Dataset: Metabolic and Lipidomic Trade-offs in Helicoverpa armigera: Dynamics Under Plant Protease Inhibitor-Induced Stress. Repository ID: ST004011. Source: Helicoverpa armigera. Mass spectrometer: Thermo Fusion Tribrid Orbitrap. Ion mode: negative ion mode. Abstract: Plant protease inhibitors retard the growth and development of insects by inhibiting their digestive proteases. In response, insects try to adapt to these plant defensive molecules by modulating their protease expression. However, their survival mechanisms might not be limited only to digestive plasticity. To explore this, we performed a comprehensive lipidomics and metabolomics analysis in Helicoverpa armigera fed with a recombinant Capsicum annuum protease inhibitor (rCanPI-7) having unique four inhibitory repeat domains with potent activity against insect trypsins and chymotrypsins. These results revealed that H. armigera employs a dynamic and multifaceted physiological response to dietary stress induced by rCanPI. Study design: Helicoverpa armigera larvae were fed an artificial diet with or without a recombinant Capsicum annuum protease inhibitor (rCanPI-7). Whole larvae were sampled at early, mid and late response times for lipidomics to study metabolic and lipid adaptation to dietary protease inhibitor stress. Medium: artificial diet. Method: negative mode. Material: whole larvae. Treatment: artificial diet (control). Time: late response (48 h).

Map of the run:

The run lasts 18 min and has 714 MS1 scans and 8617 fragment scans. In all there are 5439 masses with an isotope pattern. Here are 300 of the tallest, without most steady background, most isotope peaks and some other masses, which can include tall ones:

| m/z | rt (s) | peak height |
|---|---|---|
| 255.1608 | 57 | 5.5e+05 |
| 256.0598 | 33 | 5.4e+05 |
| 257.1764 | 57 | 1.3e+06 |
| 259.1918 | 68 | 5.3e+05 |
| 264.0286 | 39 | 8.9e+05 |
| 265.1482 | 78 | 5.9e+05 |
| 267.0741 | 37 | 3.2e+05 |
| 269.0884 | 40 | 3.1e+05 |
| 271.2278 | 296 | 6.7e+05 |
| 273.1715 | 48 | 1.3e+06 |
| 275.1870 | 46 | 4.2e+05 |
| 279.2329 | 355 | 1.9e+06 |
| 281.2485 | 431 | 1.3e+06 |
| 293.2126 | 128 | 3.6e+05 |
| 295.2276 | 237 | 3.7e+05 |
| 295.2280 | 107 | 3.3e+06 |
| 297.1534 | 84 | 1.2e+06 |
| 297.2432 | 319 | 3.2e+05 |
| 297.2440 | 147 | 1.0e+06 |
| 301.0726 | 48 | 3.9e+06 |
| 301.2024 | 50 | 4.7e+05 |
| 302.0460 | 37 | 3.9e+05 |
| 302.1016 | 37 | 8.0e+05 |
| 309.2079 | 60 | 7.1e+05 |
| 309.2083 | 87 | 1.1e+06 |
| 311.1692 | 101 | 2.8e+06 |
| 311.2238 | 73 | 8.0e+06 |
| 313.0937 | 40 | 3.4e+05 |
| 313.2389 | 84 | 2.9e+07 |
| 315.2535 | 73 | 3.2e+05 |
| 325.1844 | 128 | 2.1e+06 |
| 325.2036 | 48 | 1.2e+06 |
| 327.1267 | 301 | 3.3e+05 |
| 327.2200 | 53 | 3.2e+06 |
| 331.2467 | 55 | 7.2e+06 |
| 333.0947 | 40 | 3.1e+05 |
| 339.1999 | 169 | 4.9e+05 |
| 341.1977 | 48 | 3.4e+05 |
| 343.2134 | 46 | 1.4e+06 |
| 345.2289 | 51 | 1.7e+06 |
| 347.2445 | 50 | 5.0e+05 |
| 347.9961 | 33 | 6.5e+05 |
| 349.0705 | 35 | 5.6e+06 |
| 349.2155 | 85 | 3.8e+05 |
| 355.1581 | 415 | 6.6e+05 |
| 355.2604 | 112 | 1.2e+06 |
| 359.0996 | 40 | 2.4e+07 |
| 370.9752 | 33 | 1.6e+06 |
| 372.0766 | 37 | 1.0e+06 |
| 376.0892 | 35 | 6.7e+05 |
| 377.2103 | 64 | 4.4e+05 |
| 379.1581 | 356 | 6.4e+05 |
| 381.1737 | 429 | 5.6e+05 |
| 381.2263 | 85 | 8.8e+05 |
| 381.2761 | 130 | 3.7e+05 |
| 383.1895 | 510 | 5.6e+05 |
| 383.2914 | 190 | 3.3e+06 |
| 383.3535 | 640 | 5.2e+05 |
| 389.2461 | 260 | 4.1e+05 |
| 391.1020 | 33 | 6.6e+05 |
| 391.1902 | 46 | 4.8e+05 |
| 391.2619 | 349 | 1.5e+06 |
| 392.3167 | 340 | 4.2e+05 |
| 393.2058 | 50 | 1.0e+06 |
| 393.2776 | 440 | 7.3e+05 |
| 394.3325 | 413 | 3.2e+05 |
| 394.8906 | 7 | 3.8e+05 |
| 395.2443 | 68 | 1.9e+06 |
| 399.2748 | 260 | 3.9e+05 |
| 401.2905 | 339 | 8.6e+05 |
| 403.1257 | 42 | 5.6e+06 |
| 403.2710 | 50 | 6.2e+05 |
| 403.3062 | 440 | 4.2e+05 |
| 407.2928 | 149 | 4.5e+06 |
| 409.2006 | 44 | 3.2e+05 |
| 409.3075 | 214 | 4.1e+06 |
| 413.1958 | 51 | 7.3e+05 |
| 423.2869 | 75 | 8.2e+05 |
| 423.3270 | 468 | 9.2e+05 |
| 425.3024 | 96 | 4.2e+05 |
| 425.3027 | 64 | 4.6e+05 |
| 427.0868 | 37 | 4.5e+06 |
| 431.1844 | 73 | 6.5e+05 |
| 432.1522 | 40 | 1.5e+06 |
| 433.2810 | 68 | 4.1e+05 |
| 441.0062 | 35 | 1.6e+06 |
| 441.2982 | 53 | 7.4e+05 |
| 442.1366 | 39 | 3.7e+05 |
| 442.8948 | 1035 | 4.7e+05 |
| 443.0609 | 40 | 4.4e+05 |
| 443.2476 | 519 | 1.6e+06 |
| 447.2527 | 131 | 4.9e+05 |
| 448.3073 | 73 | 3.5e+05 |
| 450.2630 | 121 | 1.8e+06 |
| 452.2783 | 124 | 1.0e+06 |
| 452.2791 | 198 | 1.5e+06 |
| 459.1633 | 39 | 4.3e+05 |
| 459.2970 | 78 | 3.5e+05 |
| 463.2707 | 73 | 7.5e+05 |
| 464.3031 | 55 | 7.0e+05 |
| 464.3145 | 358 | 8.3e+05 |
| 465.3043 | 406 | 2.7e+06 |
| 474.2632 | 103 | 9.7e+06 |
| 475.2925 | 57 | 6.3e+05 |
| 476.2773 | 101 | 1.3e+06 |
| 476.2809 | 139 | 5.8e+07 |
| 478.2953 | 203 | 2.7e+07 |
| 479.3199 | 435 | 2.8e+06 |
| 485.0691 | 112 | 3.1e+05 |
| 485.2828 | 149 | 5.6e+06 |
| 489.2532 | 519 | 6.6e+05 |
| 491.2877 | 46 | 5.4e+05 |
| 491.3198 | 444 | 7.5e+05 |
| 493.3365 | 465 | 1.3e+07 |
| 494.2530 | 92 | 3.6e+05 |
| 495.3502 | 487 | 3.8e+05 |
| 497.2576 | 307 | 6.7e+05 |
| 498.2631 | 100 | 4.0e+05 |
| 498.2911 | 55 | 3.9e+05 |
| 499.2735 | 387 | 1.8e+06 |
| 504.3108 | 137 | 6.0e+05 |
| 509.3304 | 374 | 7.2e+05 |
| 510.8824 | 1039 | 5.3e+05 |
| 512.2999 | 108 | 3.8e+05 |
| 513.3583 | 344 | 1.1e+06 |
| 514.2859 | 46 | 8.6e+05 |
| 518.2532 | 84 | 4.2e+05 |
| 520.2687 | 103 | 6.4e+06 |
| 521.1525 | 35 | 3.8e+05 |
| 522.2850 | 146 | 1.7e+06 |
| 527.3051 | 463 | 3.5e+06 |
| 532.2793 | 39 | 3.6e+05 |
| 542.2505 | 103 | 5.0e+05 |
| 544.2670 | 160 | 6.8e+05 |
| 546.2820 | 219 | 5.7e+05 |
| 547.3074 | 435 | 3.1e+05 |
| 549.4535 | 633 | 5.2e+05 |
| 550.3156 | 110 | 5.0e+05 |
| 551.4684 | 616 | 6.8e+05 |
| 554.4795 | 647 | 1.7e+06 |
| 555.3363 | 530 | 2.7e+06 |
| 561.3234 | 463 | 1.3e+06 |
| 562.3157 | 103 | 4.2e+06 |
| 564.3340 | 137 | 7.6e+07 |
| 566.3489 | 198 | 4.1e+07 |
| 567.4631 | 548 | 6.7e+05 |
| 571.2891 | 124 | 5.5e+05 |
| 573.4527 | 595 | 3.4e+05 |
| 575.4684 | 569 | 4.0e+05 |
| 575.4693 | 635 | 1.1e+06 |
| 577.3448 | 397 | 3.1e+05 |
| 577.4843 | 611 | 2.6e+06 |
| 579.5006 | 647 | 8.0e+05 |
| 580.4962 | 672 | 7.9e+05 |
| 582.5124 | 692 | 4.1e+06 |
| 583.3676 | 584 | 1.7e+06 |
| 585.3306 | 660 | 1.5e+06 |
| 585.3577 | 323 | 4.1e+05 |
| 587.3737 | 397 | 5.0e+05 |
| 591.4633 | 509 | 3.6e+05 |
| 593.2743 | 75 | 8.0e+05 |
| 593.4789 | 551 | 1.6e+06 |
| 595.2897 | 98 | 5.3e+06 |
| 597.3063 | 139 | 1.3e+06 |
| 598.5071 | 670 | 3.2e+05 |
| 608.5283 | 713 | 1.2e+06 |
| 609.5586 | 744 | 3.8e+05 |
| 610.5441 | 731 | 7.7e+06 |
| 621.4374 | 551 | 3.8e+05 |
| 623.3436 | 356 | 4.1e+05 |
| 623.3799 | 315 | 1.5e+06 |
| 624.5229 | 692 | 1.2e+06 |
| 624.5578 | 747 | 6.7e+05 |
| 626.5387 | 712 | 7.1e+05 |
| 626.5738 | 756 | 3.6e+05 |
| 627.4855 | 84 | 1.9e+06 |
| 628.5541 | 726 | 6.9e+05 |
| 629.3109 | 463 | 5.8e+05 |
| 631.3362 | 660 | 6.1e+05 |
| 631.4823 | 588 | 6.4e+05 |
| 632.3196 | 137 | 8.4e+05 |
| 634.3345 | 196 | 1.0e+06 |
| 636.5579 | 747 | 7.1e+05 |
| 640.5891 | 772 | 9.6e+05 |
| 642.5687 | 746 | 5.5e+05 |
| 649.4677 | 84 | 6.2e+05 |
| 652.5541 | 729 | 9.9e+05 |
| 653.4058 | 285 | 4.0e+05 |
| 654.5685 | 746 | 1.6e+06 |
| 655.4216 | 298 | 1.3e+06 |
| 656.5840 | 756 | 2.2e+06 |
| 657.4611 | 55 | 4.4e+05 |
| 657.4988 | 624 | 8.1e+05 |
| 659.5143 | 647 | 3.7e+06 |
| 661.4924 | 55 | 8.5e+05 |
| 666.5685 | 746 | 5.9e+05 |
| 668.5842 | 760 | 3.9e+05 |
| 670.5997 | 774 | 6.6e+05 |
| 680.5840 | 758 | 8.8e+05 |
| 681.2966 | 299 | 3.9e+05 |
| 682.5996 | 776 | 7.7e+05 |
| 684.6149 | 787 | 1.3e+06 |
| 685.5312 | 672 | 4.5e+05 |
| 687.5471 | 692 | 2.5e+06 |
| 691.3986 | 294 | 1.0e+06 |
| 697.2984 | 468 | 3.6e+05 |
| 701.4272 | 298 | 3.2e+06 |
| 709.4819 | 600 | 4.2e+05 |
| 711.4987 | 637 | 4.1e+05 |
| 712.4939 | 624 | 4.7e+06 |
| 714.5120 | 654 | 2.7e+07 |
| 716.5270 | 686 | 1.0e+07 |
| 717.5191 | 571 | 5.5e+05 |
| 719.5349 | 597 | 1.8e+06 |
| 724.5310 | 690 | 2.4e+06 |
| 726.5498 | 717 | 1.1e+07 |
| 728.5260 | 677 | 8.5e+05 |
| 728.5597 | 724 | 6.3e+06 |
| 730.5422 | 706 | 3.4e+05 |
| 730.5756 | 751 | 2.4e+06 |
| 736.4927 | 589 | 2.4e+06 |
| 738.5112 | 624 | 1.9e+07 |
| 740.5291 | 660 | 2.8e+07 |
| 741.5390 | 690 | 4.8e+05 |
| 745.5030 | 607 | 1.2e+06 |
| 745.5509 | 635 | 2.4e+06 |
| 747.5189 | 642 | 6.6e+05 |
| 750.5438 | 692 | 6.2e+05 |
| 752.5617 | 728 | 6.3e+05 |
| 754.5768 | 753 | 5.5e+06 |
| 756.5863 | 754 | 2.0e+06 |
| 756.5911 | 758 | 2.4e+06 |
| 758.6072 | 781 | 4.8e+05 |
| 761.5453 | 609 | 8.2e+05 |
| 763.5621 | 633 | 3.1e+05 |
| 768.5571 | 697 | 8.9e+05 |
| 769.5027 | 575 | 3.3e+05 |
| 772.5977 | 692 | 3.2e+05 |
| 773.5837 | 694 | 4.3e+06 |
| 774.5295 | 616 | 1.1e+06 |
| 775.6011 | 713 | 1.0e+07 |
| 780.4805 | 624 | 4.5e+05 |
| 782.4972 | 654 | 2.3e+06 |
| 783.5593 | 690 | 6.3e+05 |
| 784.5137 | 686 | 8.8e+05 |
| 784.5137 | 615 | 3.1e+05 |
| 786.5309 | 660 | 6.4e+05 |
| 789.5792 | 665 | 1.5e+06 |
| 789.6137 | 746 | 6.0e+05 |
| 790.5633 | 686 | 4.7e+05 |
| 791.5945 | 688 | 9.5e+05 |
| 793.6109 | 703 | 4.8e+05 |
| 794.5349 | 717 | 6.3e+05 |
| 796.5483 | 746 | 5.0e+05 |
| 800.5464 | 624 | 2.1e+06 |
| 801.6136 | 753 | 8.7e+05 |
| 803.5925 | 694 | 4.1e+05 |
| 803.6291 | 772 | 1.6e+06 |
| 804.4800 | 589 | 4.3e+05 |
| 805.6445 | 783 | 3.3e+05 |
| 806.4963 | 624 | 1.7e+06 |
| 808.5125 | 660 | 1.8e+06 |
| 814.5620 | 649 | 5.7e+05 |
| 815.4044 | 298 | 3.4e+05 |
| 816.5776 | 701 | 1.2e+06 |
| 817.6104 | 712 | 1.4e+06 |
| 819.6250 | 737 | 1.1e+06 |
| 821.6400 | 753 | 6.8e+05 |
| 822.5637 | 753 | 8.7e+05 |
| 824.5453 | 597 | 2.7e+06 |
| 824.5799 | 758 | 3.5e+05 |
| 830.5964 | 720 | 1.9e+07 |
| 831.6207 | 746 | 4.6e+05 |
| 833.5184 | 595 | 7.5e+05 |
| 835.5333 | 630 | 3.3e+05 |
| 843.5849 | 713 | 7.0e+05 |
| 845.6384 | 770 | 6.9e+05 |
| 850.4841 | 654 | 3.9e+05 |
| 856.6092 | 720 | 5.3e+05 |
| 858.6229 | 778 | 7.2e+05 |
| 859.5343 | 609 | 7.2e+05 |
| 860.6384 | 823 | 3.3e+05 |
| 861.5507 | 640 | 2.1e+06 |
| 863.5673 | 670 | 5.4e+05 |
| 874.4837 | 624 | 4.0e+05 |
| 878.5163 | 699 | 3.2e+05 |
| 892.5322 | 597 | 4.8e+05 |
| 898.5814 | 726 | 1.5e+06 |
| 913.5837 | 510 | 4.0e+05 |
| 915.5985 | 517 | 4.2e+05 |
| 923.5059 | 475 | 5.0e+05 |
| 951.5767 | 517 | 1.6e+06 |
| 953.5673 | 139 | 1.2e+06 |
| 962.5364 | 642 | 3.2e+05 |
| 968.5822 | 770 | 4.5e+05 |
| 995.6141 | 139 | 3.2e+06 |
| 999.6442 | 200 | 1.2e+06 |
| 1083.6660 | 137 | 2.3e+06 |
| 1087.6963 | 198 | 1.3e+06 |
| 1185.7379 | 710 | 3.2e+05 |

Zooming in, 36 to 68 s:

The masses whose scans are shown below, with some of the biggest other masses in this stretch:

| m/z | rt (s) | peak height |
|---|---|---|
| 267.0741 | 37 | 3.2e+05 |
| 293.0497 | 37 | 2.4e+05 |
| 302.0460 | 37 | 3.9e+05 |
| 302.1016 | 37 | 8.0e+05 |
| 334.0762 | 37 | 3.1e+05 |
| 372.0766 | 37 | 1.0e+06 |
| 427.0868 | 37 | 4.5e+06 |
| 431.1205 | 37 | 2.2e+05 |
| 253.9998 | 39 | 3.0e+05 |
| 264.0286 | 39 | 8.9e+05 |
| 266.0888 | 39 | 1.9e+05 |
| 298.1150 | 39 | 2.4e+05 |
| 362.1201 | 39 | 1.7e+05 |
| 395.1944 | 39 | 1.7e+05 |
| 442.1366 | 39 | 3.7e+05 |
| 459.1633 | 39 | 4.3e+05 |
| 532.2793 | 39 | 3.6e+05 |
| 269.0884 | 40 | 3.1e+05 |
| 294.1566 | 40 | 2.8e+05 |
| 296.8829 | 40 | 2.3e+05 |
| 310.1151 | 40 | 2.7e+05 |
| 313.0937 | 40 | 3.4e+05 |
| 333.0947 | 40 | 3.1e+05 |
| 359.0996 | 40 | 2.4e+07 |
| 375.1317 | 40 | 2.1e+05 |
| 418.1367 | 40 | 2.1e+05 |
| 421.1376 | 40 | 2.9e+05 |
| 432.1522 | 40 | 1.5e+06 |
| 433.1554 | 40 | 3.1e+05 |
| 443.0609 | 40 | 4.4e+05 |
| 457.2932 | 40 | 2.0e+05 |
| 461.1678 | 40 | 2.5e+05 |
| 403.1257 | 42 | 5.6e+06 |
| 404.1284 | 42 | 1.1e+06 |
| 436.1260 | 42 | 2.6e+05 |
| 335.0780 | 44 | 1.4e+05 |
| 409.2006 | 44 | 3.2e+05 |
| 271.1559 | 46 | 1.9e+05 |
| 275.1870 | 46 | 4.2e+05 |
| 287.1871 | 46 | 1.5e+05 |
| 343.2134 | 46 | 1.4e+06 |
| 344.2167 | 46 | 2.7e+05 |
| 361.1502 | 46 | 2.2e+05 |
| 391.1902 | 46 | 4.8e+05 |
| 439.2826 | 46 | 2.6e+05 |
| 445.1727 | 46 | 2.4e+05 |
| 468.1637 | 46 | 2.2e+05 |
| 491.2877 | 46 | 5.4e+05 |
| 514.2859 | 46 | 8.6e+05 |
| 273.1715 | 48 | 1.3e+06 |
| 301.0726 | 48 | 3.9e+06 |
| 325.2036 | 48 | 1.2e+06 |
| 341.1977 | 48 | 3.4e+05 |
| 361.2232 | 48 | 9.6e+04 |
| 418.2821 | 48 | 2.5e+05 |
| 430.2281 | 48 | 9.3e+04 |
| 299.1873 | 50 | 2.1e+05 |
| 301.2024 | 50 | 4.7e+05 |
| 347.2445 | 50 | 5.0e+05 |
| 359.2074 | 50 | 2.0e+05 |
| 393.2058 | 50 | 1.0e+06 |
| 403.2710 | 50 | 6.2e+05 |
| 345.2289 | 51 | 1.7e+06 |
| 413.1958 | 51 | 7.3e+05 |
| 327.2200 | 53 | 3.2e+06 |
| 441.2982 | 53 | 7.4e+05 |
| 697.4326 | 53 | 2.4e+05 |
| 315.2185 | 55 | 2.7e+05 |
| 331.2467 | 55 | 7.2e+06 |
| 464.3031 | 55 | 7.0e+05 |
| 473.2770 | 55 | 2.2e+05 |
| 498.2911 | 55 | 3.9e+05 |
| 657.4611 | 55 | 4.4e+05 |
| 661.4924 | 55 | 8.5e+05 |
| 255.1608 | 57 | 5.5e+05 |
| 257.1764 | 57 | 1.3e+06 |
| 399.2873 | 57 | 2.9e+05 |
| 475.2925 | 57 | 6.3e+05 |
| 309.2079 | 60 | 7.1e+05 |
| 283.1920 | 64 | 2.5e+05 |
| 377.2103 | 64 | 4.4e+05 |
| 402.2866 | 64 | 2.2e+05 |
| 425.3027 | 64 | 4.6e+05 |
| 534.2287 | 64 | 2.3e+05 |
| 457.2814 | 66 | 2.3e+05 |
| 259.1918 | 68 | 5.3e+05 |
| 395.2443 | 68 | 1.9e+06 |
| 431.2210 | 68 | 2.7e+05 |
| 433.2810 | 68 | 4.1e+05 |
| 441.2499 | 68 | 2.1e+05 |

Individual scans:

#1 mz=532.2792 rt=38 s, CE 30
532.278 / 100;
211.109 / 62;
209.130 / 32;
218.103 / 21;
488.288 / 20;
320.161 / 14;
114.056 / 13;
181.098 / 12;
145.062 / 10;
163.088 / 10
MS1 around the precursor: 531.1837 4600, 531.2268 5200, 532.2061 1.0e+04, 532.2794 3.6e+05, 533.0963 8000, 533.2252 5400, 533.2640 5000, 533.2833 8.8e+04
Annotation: Ion formula C26H38N5O7-; adduct and structure open. Likely class: Polypeptides.
Assigned peaks:
  114.056: C5H8NO2-
  145.062: C5H9N2O3-
  163.088: C9H11N2O-
  181.098: C9H13N2O2-
  209.130: C11H17N2O2-
  211.109: C10H15N2O3-
  320.161: C16H22N3O4-
  488.288: C25H38N5O5- (loss of CO2)
  532.278: C26H38N5O7- (precursor)

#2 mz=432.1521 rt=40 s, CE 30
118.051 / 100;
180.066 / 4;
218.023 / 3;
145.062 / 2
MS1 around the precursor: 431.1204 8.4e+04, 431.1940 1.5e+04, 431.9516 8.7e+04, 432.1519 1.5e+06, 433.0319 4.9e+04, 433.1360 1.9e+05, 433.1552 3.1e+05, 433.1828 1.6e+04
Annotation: Best ion formula, uncertain: C18H26NO11-.
Assigned peaks:
  118.051: C4H8NO3-

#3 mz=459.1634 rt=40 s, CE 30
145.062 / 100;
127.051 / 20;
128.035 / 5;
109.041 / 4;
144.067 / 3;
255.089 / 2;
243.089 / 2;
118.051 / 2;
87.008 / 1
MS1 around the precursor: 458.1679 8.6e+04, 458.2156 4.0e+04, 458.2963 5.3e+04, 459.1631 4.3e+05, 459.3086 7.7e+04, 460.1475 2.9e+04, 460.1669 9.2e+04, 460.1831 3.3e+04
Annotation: Ranked ion formulas (unconfirmed): C19H27N2O11- 0.60. If right, neutral C19H28N2O11, [M-H]-. Under C19H27N2O11-: fragments: 145.062 C5H9N2O3-, 128.035 C5H6NO3-, 127.051 C5H7N2O2-.

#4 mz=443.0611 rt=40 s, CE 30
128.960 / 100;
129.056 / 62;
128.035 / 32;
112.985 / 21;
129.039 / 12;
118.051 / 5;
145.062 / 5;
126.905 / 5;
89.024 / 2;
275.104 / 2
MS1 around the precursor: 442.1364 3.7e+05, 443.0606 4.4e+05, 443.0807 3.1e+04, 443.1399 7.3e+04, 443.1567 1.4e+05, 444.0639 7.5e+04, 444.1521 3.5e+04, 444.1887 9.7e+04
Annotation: Ranked ion formulas (unconfirmed): C17H19N2O8S2- 0.13.

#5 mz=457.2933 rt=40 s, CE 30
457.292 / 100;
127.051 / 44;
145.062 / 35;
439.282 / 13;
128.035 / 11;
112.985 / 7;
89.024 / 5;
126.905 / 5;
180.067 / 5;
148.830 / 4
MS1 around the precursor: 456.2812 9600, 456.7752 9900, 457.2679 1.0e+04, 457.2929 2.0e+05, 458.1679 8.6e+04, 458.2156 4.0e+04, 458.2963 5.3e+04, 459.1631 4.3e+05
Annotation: Best ion formula, uncertain: C23H41N2O7-.
Possible structures for C23H42N2O7 [M-H]- (probability):
  NC(=O)CCC(NC(=O)CCCCCCCCC(O)CCCCCCCC(=O)O)C(=O)O (in silico), p=0.12
  not listed, p=0.88
Assigned peaks:
  89.024: C3H5O3-
  127.051: C5H7N2O2-
  128.035: C5H6NO3-
  145.062: C5H9N2O3-
  180.067: C9H10NO3-
  439.282: C23H39N2O6- (loss of H2O)
  457.292: C23H41N2O7- (precursor)

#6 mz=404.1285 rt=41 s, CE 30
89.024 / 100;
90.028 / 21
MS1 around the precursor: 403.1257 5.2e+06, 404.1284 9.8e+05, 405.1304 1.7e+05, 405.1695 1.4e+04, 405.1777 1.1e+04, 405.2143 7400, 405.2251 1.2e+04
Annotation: Best ion formula, uncertain: C17H23O11-. The selected precursor is its M+1 isotope peak.

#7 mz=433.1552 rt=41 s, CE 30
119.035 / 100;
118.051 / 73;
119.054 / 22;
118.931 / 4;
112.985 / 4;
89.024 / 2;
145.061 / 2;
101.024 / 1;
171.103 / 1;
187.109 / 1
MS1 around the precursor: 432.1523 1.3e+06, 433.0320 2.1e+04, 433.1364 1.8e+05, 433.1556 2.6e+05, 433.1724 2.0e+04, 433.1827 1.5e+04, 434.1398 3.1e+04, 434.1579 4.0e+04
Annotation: Ranked ion formulas (unconfirmed): C20H25N4O5S- 0.17. The spectrum may be mixed.

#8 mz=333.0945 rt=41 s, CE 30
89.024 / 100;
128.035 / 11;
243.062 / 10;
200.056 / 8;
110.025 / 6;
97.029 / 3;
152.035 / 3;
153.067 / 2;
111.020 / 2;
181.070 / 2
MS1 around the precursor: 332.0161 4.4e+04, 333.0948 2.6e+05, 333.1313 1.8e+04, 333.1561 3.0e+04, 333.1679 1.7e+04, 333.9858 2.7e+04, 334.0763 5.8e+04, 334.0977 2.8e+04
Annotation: Best ion formula, uncertain: C12H17N2O9-.
Assigned peaks:
  89.024: C3H5O3-
  110.025: C5H4NO2-
  128.035: C5H6NO3-
  200.056: C8H10NO5-
  243.062: C9H11N2O6- (loss of C3H6O3)

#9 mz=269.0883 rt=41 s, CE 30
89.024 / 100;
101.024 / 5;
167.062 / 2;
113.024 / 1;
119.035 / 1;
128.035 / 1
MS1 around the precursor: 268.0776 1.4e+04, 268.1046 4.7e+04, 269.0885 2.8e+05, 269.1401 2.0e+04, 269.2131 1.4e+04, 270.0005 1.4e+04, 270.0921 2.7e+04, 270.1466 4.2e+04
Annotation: Best ion formula, uncertain: C9H17O9-. This scan alone may not settle the call.
Assigned peaks:
  89.024: C3H5O3-
  101.024: C4H5O3-

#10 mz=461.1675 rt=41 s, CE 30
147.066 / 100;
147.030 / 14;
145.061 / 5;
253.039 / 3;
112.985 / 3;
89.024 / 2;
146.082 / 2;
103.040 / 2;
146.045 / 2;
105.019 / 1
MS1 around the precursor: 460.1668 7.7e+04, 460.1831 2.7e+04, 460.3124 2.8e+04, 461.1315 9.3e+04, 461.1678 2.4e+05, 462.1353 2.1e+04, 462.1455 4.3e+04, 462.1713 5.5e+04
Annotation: Tentatively CCC(C)(O)C(O)C(=O)OCc1ccc(OC2OC(CO)C(O)C(O)C2O)cc1 or a related isomer (C19H28O10, [M+HCOO]-).
Possible structures for C19H28O10 [M+HCOO]- (probability):
  CCC(C)(O)C(O)C(=O)OCc1ccc(OC2OC(CO)C(O)C(O)C2O)cc1, p=0.19
  not listed, p=0.81
Assigned peaks:
  147.030: C5H7O5-
  147.066: C6H11O4-

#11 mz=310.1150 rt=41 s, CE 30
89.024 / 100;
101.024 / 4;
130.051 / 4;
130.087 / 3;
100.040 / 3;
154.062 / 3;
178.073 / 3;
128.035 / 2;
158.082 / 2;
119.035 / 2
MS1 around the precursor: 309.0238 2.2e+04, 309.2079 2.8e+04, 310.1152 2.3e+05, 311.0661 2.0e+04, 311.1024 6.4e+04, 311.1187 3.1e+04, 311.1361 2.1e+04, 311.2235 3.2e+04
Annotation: Best ion formula, uncertain: C11H20NO9-.
Assigned peaks:
  89.024: C3H5O3-
  101.024: C4H5O3-

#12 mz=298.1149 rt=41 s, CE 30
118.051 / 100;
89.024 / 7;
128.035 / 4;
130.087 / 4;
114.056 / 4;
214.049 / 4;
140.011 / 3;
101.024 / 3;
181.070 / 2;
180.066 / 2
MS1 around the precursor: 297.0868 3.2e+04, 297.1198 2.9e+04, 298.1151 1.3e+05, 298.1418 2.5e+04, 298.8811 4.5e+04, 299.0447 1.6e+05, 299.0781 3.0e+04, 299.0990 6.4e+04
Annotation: Precursor loses C6H12O6 to 118.051. Ranked ion formulas (unconfirmed): C10H20NO9- 0.84. Under C10H20NO9-: assigned ions: 128.035 C5H6NO3-, 118.051 C4H8NO3-, 89.024 C3H5O3-.

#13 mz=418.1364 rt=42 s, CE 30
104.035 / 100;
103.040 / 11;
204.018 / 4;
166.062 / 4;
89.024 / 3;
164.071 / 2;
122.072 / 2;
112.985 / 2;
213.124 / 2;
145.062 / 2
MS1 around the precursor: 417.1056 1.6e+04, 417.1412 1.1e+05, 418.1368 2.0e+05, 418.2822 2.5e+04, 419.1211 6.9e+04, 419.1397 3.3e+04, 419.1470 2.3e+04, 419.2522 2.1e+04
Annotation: Unassigned.

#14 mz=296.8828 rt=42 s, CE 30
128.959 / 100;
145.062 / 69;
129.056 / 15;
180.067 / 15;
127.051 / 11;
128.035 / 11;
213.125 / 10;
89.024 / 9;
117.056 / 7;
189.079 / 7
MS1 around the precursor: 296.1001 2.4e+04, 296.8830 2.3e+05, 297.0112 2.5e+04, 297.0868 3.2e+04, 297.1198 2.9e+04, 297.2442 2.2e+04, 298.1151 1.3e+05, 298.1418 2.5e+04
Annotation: Unknown.

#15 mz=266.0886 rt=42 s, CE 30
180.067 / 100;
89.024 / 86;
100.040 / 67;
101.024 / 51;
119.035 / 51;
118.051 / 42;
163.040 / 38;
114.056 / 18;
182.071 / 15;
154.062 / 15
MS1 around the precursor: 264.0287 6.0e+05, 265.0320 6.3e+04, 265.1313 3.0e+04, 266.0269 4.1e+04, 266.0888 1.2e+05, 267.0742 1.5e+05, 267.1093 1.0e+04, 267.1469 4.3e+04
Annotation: Best ion formula, uncertain: C9H16NO8-.
Assigned peaks:
  89.024: C3H5O3-
  100.040: C4H6NO2-
  101.024: C4H5O3-
  114.056: C5H8NO2-
  118.051: C4H8NO3-
  119.035: C4H7O4-

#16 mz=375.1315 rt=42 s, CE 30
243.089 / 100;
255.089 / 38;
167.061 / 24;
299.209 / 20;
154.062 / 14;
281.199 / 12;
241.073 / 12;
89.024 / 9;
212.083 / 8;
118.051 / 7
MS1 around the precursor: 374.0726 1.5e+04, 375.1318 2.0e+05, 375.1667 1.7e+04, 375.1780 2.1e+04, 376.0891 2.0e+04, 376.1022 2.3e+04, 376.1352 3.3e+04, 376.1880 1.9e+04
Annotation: [M-H]- of C17H20N4O6; best candidate, uncertain: Riboflavin, Cc1cc2nc3c(=O)[nH]c(=O)nc-3n(CC(O)C(O)C(O)CO)c2cc1C. Likely class: Pteridines and derivatives.
Possible structures for C17H20N4O6 [M-H]- (probability):
  Riboflavin, Cc1cc2nc3c(=O)[nH]c(=O)nc-3n(CC(O)C(O)C(O)CO)c2cc1C, p=0.65
  Cc1ccc2c(nc3c(=O)[nH]c(=O)nc-3n2CC(O)C(O)C(O)CO)c1C, p=0.08
  CC1=CC2=Nc3c([nH]c(=O)[nH]c3=O)N(C3OC(CO)C(O)C3O)C2C=C1C, p=0.05
  Cc1cc(CC(O)C(O)C(O)CO)c2nc3[nH]c(=O)[nH]c(=O)c3nc2c1C, p=0.05
  Cc1ccc2nc3c(=O)[nH]c(=O)nc-3n(CC(O)C(O)C(O)CO)c2c1C, p=0.04
  not listed, p=0.13
Assigned peaks:
  89.024: C3H5O3-
  118.051: C4H8NO3-
  154.062: C6H8N3O2-
  167.061: C11H7N2-
  212.083: C12H10N3O-
  243.089: C12H11N4O2-

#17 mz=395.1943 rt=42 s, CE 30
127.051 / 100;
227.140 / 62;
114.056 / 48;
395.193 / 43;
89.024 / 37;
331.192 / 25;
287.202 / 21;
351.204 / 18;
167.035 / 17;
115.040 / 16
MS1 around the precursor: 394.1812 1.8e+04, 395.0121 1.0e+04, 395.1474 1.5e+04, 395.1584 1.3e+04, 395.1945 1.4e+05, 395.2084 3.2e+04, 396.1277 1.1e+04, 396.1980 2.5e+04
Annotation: C18H27N4O6-; most likely C18H28N4O6 as [M-H]-. No structure assigned.
Assigned peaks:
  89.024: C3H5O3-
  114.056: C5H8NO2-
  115.040: C5H7O3-
  127.051: C5H7N2O2-
  167.035: C8H7O4-
  227.140: C11H19N2O3-
  287.202: C17H25N3O-•
  351.204: C17H27N4O4- (loss of CO2)
  395.193: C18H27N4O6- (precursor)

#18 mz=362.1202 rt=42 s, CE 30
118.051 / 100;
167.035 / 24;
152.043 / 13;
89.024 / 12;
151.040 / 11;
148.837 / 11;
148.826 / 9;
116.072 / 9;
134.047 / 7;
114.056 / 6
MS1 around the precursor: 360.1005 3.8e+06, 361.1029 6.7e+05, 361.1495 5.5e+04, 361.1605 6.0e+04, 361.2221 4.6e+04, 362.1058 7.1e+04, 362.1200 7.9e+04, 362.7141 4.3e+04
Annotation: Best ion formula, uncertain: C11H25NO10P-. Another ion of the same compound would help confirm this. The spectrum may be mixed.
Assigned peaks:
  89.024: C3H5O3-
  114.056: C5H8NO2-
  116.072: C5H10NO2-
  118.051: C4H8NO3-
  151.040: C8H7O3-
  167.035: C8H7O4-

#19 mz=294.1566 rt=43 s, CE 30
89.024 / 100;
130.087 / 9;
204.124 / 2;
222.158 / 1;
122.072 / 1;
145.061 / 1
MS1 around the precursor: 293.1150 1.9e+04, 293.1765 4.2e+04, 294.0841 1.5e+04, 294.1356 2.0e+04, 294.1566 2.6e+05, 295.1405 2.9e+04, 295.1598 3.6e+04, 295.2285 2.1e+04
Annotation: Ranked ion formulas (unconfirmed): C12H24NO7- 0.72. Under C12H24NO7-: peaks explained: 130.087 C6H12NO2-, 89.024 C3H5O3-.

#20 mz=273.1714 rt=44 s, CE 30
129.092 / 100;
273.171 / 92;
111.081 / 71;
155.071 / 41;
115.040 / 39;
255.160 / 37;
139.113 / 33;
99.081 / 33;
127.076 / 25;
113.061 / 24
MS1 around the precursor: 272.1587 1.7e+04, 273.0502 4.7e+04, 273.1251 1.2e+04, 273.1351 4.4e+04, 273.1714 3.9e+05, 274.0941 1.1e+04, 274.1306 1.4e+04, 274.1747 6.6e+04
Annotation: Ion formula C14H25O5-; adduct and structure open. Likely class: Fatty Acyls.
Assigned peaks:
  99.081: C6H11O-
  111.081: C7H11O-
  113.061: C6H9O2-
  115.040: C5H7O3-
  127.076: C7H11O2-
  129.092: C7H13O2-
  139.113: C9H15O-
  155.071: C8H11O3-
  255.160: C14H23O4- (loss of H2O)
  273.171: C14H25O5- (precursor)

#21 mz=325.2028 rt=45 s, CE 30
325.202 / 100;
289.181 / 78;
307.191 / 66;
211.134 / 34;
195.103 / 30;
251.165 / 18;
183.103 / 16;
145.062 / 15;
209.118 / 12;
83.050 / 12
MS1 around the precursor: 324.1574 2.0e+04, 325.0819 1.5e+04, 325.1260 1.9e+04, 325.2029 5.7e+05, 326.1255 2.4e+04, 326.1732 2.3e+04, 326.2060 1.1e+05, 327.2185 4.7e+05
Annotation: Ion formula C18H29O5-; adduct and structure open.
Assigned peaks:
  83.050: C5H7O-
  183.103: C10H15O3-
  195.103: C11H15O3-
  209.118: C12H17O3-
  211.134: C12H19O3-
  251.165: C15H23O3- (loss of C3H6O2)
  289.181: C18H25O3- (loss of 2 H2O)
  307.191: C18H27O4- (loss of H2O)
  325.202: C18H29O5- (precursor)

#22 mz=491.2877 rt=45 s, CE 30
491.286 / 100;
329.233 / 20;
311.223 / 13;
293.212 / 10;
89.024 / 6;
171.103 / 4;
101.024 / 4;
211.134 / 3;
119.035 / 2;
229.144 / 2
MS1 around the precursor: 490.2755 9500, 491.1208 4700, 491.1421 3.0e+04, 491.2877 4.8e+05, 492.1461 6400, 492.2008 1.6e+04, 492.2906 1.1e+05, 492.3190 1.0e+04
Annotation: C24H43O10-; most likely C24H44O10 as [M-H]-. No structure assigned.
Assigned peaks:
  89.024: C3H5O3-
  101.024: C4H5O3-
  119.035: C4H7O4-
  171.103: C9H15O3-
  211.134: C12H19O3-
  229.144: C12H21O4-
  293.212: C18H29O3-
  311.223: C18H31O4-
  329.233: C18H33O5-
  491.286: C24H43O10- (precursor)

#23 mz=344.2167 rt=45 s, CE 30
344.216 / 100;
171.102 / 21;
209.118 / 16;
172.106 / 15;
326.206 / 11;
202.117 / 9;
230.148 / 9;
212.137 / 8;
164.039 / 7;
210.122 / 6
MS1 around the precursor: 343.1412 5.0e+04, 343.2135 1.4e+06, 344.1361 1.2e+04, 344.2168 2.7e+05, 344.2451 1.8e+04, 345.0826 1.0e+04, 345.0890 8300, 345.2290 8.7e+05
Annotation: Best ion formula, uncertain: C18H31O6-. The selected precursor is its M+1 isotope peak.

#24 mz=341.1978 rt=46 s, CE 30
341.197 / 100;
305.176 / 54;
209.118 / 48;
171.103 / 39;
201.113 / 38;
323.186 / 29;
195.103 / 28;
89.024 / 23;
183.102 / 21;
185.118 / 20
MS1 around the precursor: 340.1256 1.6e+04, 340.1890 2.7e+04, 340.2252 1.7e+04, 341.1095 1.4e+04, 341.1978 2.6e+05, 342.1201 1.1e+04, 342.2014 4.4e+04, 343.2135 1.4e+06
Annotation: C18H29O6-; most likely C18H30O6 as [M-H]-. No structure assigned.
Assigned peaks:
  89.024: C3H5O3-
  171.103: C9H15O3-
  183.102: C10H15O3-
  185.118: C10H17O3-
  195.103: C11H15O3-
  201.113: C10H17O4-
  209.118: C12H17O3-
  305.176: C18H25O4- (loss of 2 H2O)
  323.186: C18H27O5- (loss of H2O)
  341.197: C18H29O6- (precursor)

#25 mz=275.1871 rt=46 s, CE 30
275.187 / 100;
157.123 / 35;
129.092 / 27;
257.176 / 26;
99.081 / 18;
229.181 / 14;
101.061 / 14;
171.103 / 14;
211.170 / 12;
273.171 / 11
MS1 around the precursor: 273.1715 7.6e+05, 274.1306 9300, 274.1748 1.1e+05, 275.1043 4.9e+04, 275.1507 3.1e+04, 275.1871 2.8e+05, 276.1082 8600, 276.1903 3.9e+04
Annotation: Ion formula C14H27O5-; adduct and structure open.
Assigned peaks:
  99.081: C6H11O-
  101.061: C5H9O2-
  129.092: C7H13O2-
  157.123: C9H17O2-
  171.103: C9H15O3-
  211.170: C13H23O2- (loss of CH2O2 + H2O)
  229.181: C13H25O3- (loss of CH2O2)
  257.176: C14H25O4- (loss of H2O)
  275.187: C14H27O5- (precursor)

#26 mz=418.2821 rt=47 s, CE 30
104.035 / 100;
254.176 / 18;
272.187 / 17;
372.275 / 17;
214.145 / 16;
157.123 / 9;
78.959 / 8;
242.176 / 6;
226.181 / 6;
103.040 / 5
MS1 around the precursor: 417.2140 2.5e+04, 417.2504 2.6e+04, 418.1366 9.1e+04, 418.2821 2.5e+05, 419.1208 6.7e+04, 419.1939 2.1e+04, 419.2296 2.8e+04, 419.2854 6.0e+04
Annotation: Ion formula C21H40NO7-; adduct and structure open.
Assigned peaks:
  103.040: C4H7O3-
  104.035: C3H6NO3-
  157.123: C9H17O2-
  214.145: C11H20NO3-
  226.181: C13H24NO2-
  242.176: C13H24NO3-
  254.176: C14H24NO3-
  272.187: C14H26NO4-
  372.275: C20H38NO5- (loss of CH2O2)

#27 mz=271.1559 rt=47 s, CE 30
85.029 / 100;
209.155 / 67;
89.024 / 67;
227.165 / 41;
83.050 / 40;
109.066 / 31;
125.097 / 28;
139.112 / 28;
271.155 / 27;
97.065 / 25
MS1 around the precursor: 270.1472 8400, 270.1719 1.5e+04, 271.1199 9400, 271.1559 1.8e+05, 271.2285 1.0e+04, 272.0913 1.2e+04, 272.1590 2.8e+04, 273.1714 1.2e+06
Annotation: C14H23O5-; most likely C14H24O5 as [M-H]-. No structure assigned.
Assigned peaks:
  83.050: C5H7O-
  85.029: C4H5O2-
  89.024: C3H5O3-
  97.065: C6H9O-
  109.066: C7H9O-
  125.097: C8H13O-
  139.112: C9H15O-
  209.155: C13H21O2- (loss of CH2O3)
  227.165: C13H23O3- (loss of CO2)
  271.155: C14H23O5- (precursor)

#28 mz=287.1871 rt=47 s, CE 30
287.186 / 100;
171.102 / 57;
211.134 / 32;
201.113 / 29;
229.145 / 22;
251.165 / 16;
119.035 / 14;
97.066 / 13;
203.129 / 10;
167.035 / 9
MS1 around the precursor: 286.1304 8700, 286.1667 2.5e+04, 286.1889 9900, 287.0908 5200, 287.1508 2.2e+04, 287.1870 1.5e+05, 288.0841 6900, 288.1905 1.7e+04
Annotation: A weak lead: FA 15:1;O3, C15H28O5, [M-H]-.
Assigned peaks:
  97.066: C6H9O-
  119.035: C4H7O4-
  171.102: C9H15O3-
  201.113: C10H17O4- (loss of C5H10O)
  203.129: C10H19O4- (loss of C5H8O)
  211.134: C12H19O3- (loss of C3H8O2)
  229.145: C12H21O4- (loss of C3H6O)
  251.165: C15H23O3- (loss of 2 H2O)
  287.186: C15H27O5- (precursor)

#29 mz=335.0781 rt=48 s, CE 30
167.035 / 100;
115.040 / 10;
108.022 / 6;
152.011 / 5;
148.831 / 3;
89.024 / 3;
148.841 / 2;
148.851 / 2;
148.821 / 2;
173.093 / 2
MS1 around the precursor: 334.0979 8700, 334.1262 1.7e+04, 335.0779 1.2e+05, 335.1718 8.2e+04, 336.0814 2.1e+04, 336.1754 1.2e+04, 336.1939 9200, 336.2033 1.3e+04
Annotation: Ion formula C16H15O8-; adduct and structure open. Likely class: Benzene and substituted derivatives.
Assigned peaks:
  115.040: C5H7O3-
  167.035: C8H7O4-

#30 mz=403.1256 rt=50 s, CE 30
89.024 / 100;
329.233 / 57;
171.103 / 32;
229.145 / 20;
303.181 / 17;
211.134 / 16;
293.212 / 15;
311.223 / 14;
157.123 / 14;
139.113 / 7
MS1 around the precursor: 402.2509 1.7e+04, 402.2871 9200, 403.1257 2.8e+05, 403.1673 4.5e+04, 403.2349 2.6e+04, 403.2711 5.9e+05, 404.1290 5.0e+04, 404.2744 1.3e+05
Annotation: Ion formula C17H23O11-; adduct and structure open.
Assigned peaks:
  89.024: C3H5O3-
  139.113: C9H15O-
  157.123: C9H17O2-
  171.103: C9H15O3-
  211.134: C12H19O3-

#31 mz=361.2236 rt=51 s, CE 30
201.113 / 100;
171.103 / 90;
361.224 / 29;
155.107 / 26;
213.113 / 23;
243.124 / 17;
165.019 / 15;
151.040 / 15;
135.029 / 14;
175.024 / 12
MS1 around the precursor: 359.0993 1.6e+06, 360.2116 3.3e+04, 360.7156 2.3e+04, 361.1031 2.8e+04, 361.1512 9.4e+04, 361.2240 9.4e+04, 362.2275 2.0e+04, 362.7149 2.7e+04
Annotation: Ion formula C18H33O7-; adduct and structure open. Likely class: Fatty Acyls.
Assigned peaks:
  135.029: C4H7O5-
  151.040: C8H7O3-
  155.107: C9H15O2-
  165.019: C8H5O4-
  171.103: C9H15O3-
  175.024: C6H7O6-
  201.113: C10H17O4-
  213.113: C11H17O4-
  243.124: C12H19O5-
  361.224: C18H33O7- (precursor)

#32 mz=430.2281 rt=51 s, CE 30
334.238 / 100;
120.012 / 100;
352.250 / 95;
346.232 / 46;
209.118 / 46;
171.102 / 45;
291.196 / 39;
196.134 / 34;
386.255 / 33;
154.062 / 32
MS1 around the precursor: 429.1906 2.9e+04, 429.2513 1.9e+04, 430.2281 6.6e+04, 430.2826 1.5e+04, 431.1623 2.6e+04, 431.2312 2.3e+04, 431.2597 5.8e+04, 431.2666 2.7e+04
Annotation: Unassigned.

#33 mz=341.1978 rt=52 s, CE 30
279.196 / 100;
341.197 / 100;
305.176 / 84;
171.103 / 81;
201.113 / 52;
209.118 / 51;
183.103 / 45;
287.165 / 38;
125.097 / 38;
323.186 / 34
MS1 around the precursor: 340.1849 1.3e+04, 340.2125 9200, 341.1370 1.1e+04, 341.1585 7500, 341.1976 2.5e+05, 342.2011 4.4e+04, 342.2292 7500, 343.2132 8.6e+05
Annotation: C18H29O6-; most likely C18H30O6 as [M-H]-. No structure assigned.
Assigned peaks:
  125.097: C8H13O-
  171.103: C9H15O3-
  183.103: C10H15O3-
  201.113: C10H17O4-
  209.118: C12H17O3-
  279.196: C17H27O3- (loss of CH2O3)
  287.165: C18H23O3- (loss of 3 H2O)
  305.176: C18H25O4- (loss of 2 H2O)
  323.186: C18H27O5- (loss of H2O)
  341.197: C18H29O6- (precursor)

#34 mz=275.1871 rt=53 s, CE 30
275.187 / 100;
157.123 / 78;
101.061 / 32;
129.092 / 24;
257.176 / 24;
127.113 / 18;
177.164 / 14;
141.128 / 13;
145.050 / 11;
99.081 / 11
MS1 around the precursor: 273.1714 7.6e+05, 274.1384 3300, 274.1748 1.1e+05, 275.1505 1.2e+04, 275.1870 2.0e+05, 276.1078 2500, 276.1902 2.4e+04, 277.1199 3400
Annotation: Ion formula C14H27O5-; adduct and structure open.
Assigned peaks:
  99.081: C6H11O-
  101.061: C5H9O2-
  127.113: C8H15O-
  129.092: C7H13O2-
  141.128: C9H17O-
  145.050: C6H9O4-
  157.123: C9H17O2-
  177.164: C13H21-
  257.176: C14H25O4- (loss of H2O)
  275.187: C14H27O5- (precursor)

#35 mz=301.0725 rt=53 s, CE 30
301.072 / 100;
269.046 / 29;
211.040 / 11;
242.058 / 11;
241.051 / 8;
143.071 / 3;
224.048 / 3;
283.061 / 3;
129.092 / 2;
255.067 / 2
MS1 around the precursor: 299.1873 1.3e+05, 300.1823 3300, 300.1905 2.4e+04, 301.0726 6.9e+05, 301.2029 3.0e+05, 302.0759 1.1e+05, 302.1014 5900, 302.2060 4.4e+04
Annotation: Ion formula C16H13O6-; adduct and structure open.
Assigned peaks:
  211.040: C13H7O3- (loss of C3H6O3)
  241.051: C14H9O4- (loss of C2H4O2)
  242.058: C14H10O4-•
  255.067: C15H11O4- (loss of CH2O2)
  269.046: C15H9O5- (loss of CH4O)
  283.061: C16H11O5- (loss of H2O)
  301.072: C16H13O6- (precursor)

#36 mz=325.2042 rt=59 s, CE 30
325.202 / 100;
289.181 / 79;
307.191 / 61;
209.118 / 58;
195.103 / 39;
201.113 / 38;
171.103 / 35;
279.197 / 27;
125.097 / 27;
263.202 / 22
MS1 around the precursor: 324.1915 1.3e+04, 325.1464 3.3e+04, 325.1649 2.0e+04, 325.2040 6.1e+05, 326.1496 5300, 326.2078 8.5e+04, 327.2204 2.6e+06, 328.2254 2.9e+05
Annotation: Ion formula C18H29O5-; adduct and structure open.
Assigned peaks:
  125.097: C8H13O-
  171.103: C9H15O3-
  195.103: C11H15O3-
  201.113: C10H17O4-
  209.118: C12H17O3-
  263.202: C17H27O2- (loss of CH2O3)
  279.197: C17H27O3- (loss of CH2O2)
  289.181: C18H25O3- (loss of 2 H2O)
  307.191: C18H27O4- (loss of H2O)
  325.202: C18H29O5- (precursor)

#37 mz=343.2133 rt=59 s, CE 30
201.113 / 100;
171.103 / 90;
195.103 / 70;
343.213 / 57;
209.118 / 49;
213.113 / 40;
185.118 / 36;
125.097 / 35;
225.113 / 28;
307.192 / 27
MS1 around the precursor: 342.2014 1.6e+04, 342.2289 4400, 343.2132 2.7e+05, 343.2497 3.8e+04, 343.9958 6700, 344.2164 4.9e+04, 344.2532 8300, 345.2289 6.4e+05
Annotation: Ion formula C18H31O6-; adduct and structure open.
Assigned peaks:
  125.097: C8H13O-
  171.103: C9H15O3-
  185.118: C10H17O3-
  195.103: C11H15O3-
  201.113: C10H17O4-
  209.118: C12H17O3-
  213.113: C11H17O4-
  225.113: C12H17O4-
  307.192: C18H27O4- (loss of 2 H2O)
  343.213: C18H31O6- (precursor)

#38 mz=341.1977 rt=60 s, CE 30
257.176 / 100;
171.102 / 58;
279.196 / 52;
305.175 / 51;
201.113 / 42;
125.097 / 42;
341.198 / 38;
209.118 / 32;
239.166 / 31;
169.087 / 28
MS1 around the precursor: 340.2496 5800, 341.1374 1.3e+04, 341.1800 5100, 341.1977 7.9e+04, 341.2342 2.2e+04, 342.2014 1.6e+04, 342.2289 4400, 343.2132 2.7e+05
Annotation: Ion formula C18H29O6-; adduct and structure open.
Assigned peaks:
  125.097: C8H13O-
  169.087: C9H13O3-
  171.102: C9H15O3-
  201.113: C10H17O4-
  209.118: C12H17O3-
  239.166: C14H23O3-
  257.176: C14H25O4- (loss of C4H4O2)
  279.196: C17H27O3- (loss of CH2O3)
  305.175: C18H25O4- (loss of 2 H2O)
  341.198: C18H29O6- (precursor)

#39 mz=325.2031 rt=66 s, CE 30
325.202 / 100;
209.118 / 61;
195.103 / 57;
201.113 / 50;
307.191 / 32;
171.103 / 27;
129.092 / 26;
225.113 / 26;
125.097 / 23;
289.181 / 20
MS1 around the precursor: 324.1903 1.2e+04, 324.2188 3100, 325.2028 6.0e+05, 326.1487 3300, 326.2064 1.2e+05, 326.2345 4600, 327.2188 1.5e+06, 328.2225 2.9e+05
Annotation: Ion formula C18H29O5-; adduct and structure open.
Assigned peaks:
  125.097: C8H13O-
  129.092: C7H13O2-
  171.103: C9H15O3-
  195.103: C11H15O3-
  201.113: C10H17O4-
  209.118: C12H17O3-
  225.113: C12H17O4-
  289.181: C18H25O3- (loss of 2 H2O)
  307.191: C18H27O4- (loss of H2O)
  325.202: C18H29O5- (precursor)

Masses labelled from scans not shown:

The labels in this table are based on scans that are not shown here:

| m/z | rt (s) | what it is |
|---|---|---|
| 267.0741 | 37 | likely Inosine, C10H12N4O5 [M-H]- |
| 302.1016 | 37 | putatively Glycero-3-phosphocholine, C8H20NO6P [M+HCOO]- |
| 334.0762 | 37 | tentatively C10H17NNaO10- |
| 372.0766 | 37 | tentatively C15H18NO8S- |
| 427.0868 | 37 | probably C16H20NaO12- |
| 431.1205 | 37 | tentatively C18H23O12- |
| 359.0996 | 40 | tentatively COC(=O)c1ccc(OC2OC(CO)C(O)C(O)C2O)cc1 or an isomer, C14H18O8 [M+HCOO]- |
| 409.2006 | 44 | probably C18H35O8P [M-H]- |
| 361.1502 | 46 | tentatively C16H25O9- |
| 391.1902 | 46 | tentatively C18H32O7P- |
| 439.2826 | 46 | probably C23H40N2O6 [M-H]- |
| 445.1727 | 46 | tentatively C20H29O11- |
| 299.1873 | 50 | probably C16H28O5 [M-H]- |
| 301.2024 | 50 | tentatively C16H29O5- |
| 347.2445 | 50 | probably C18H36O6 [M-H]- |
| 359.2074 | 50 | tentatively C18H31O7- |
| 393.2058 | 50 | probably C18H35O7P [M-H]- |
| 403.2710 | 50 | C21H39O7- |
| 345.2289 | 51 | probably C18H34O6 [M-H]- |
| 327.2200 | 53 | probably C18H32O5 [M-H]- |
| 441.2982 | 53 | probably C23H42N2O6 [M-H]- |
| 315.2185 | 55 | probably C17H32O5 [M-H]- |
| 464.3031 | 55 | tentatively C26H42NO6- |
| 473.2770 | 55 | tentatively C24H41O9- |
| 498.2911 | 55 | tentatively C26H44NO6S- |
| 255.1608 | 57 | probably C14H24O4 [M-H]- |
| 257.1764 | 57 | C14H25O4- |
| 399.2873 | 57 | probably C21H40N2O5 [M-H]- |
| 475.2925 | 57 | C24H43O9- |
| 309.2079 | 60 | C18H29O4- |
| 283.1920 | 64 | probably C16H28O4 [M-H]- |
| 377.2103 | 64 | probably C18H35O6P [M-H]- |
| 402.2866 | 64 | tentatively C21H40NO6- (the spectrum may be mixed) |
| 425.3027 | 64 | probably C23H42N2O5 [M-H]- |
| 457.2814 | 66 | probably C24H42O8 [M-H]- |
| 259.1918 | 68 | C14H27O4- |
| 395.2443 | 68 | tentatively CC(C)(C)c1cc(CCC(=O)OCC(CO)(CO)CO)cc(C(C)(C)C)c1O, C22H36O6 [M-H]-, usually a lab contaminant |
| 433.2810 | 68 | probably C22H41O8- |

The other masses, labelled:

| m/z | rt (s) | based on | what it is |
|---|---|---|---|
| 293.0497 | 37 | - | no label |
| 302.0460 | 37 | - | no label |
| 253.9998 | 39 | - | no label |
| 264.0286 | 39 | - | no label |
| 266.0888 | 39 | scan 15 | tentatively C9H16NO8- |
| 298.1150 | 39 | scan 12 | no label |
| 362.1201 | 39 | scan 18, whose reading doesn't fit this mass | no label |
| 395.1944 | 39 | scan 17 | probably C18H28N4O6 [M-H]- |
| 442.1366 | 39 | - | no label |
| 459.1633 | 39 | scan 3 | no label |
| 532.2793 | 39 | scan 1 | C26H38N5O7- |
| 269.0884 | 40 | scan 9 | tentatively C9H17O9- |
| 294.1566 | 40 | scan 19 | no label |
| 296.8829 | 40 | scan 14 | no label |
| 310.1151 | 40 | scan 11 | tentatively C11H20NO9- |
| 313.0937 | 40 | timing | probably [M-H]- of the molecule that gives 359.0996 (tentatively COC(=O)c1ccc(OC2OC(CO)C(O)C(O)C2O)cc1 or an isomer) |
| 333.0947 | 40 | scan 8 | tentatively C12H17N2O9- |
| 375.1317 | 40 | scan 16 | tentatively Riboflavin, C17H20N4O6 [M-H]- |
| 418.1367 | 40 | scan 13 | no label |
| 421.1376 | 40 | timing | probably [M+HCOO]- of the molecule that gives 375.1317 (tentatively Riboflavin) |
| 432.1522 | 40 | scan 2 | tentatively C18H26NO11- |
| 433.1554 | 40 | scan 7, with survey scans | probably an isotope peak of 432.1522 |
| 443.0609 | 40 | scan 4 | no label |
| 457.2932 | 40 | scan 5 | tentatively C23H41N2O7- |
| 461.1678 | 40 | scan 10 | tentatively CCC(C)(O)C(O)C(=O)OCc1ccc(OC2OC(CO)C(O)C(O)C2O)cc1 or an isomer, C19H28O10 [M+HCOO]- |
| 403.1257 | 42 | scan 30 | C17H23O11- |
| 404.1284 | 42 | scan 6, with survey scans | probably an isotope peak of 403.1257 |
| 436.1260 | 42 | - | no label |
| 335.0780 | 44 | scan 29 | C16H15O8- |
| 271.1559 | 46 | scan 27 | probably C14H24O5 [M-H]- |
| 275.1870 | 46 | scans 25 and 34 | C14H27O5- |
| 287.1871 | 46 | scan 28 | tentatively FA 15:1;O3, C15H28O5 [M-H]- |
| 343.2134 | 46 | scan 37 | C18H31O6- |
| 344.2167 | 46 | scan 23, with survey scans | probably an isotope peak of 343.2134 |
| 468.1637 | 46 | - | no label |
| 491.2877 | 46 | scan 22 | probably C24H44O10 [M-H]- |
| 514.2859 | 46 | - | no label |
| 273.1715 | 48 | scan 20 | C14H25O5- |
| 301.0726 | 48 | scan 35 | C16H13O6- |
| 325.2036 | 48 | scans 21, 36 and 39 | C18H29O5- |
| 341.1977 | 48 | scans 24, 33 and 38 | probably C18H30O6 [M-H]- |
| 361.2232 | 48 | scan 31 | C18H33O7- |
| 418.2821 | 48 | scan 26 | C21H40NO7- |
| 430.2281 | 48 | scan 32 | no label |
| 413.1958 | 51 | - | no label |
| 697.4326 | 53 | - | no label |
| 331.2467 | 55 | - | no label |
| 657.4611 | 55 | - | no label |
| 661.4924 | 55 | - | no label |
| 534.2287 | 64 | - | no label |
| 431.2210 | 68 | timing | probably [M+Cl]- of the molecule that gives 395.2443 (C22H36O6), usually a lab contaminant |
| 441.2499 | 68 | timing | probably [M+HCOO]- of the molecule that gives 395.2443 (C22H36O6), usually a lab contaminant |

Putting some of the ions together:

- At 40 s, 2 masses probably come from one molecule, tentatively Riboflavin (C17H20N4O6): 375.1317 [M-H]- and 421.1376 [M+HCOO]-.
- At 40 s, 2 masses probably come from one molecule, tentatively COC(=O)c1ccc(OC2OC(CO)C(O)C(O)C2O)cc1 or an isomer (C14H18O8): 359.0996 [M+HCOO]- and 313.0937 [M-H]-.
- At 68 s, 3 masses probably come from one molecule, tentatively CC(C)(C)c1cc(CCC(=O)OCC(CO)(CO)CO)cc(C(C)(C)C)c1O (C22H36O6), usually a lab contaminant: 395.2443 [M-H]-, 441.2499 [M+HCOO]- and 431.2210 [M+Cl]-.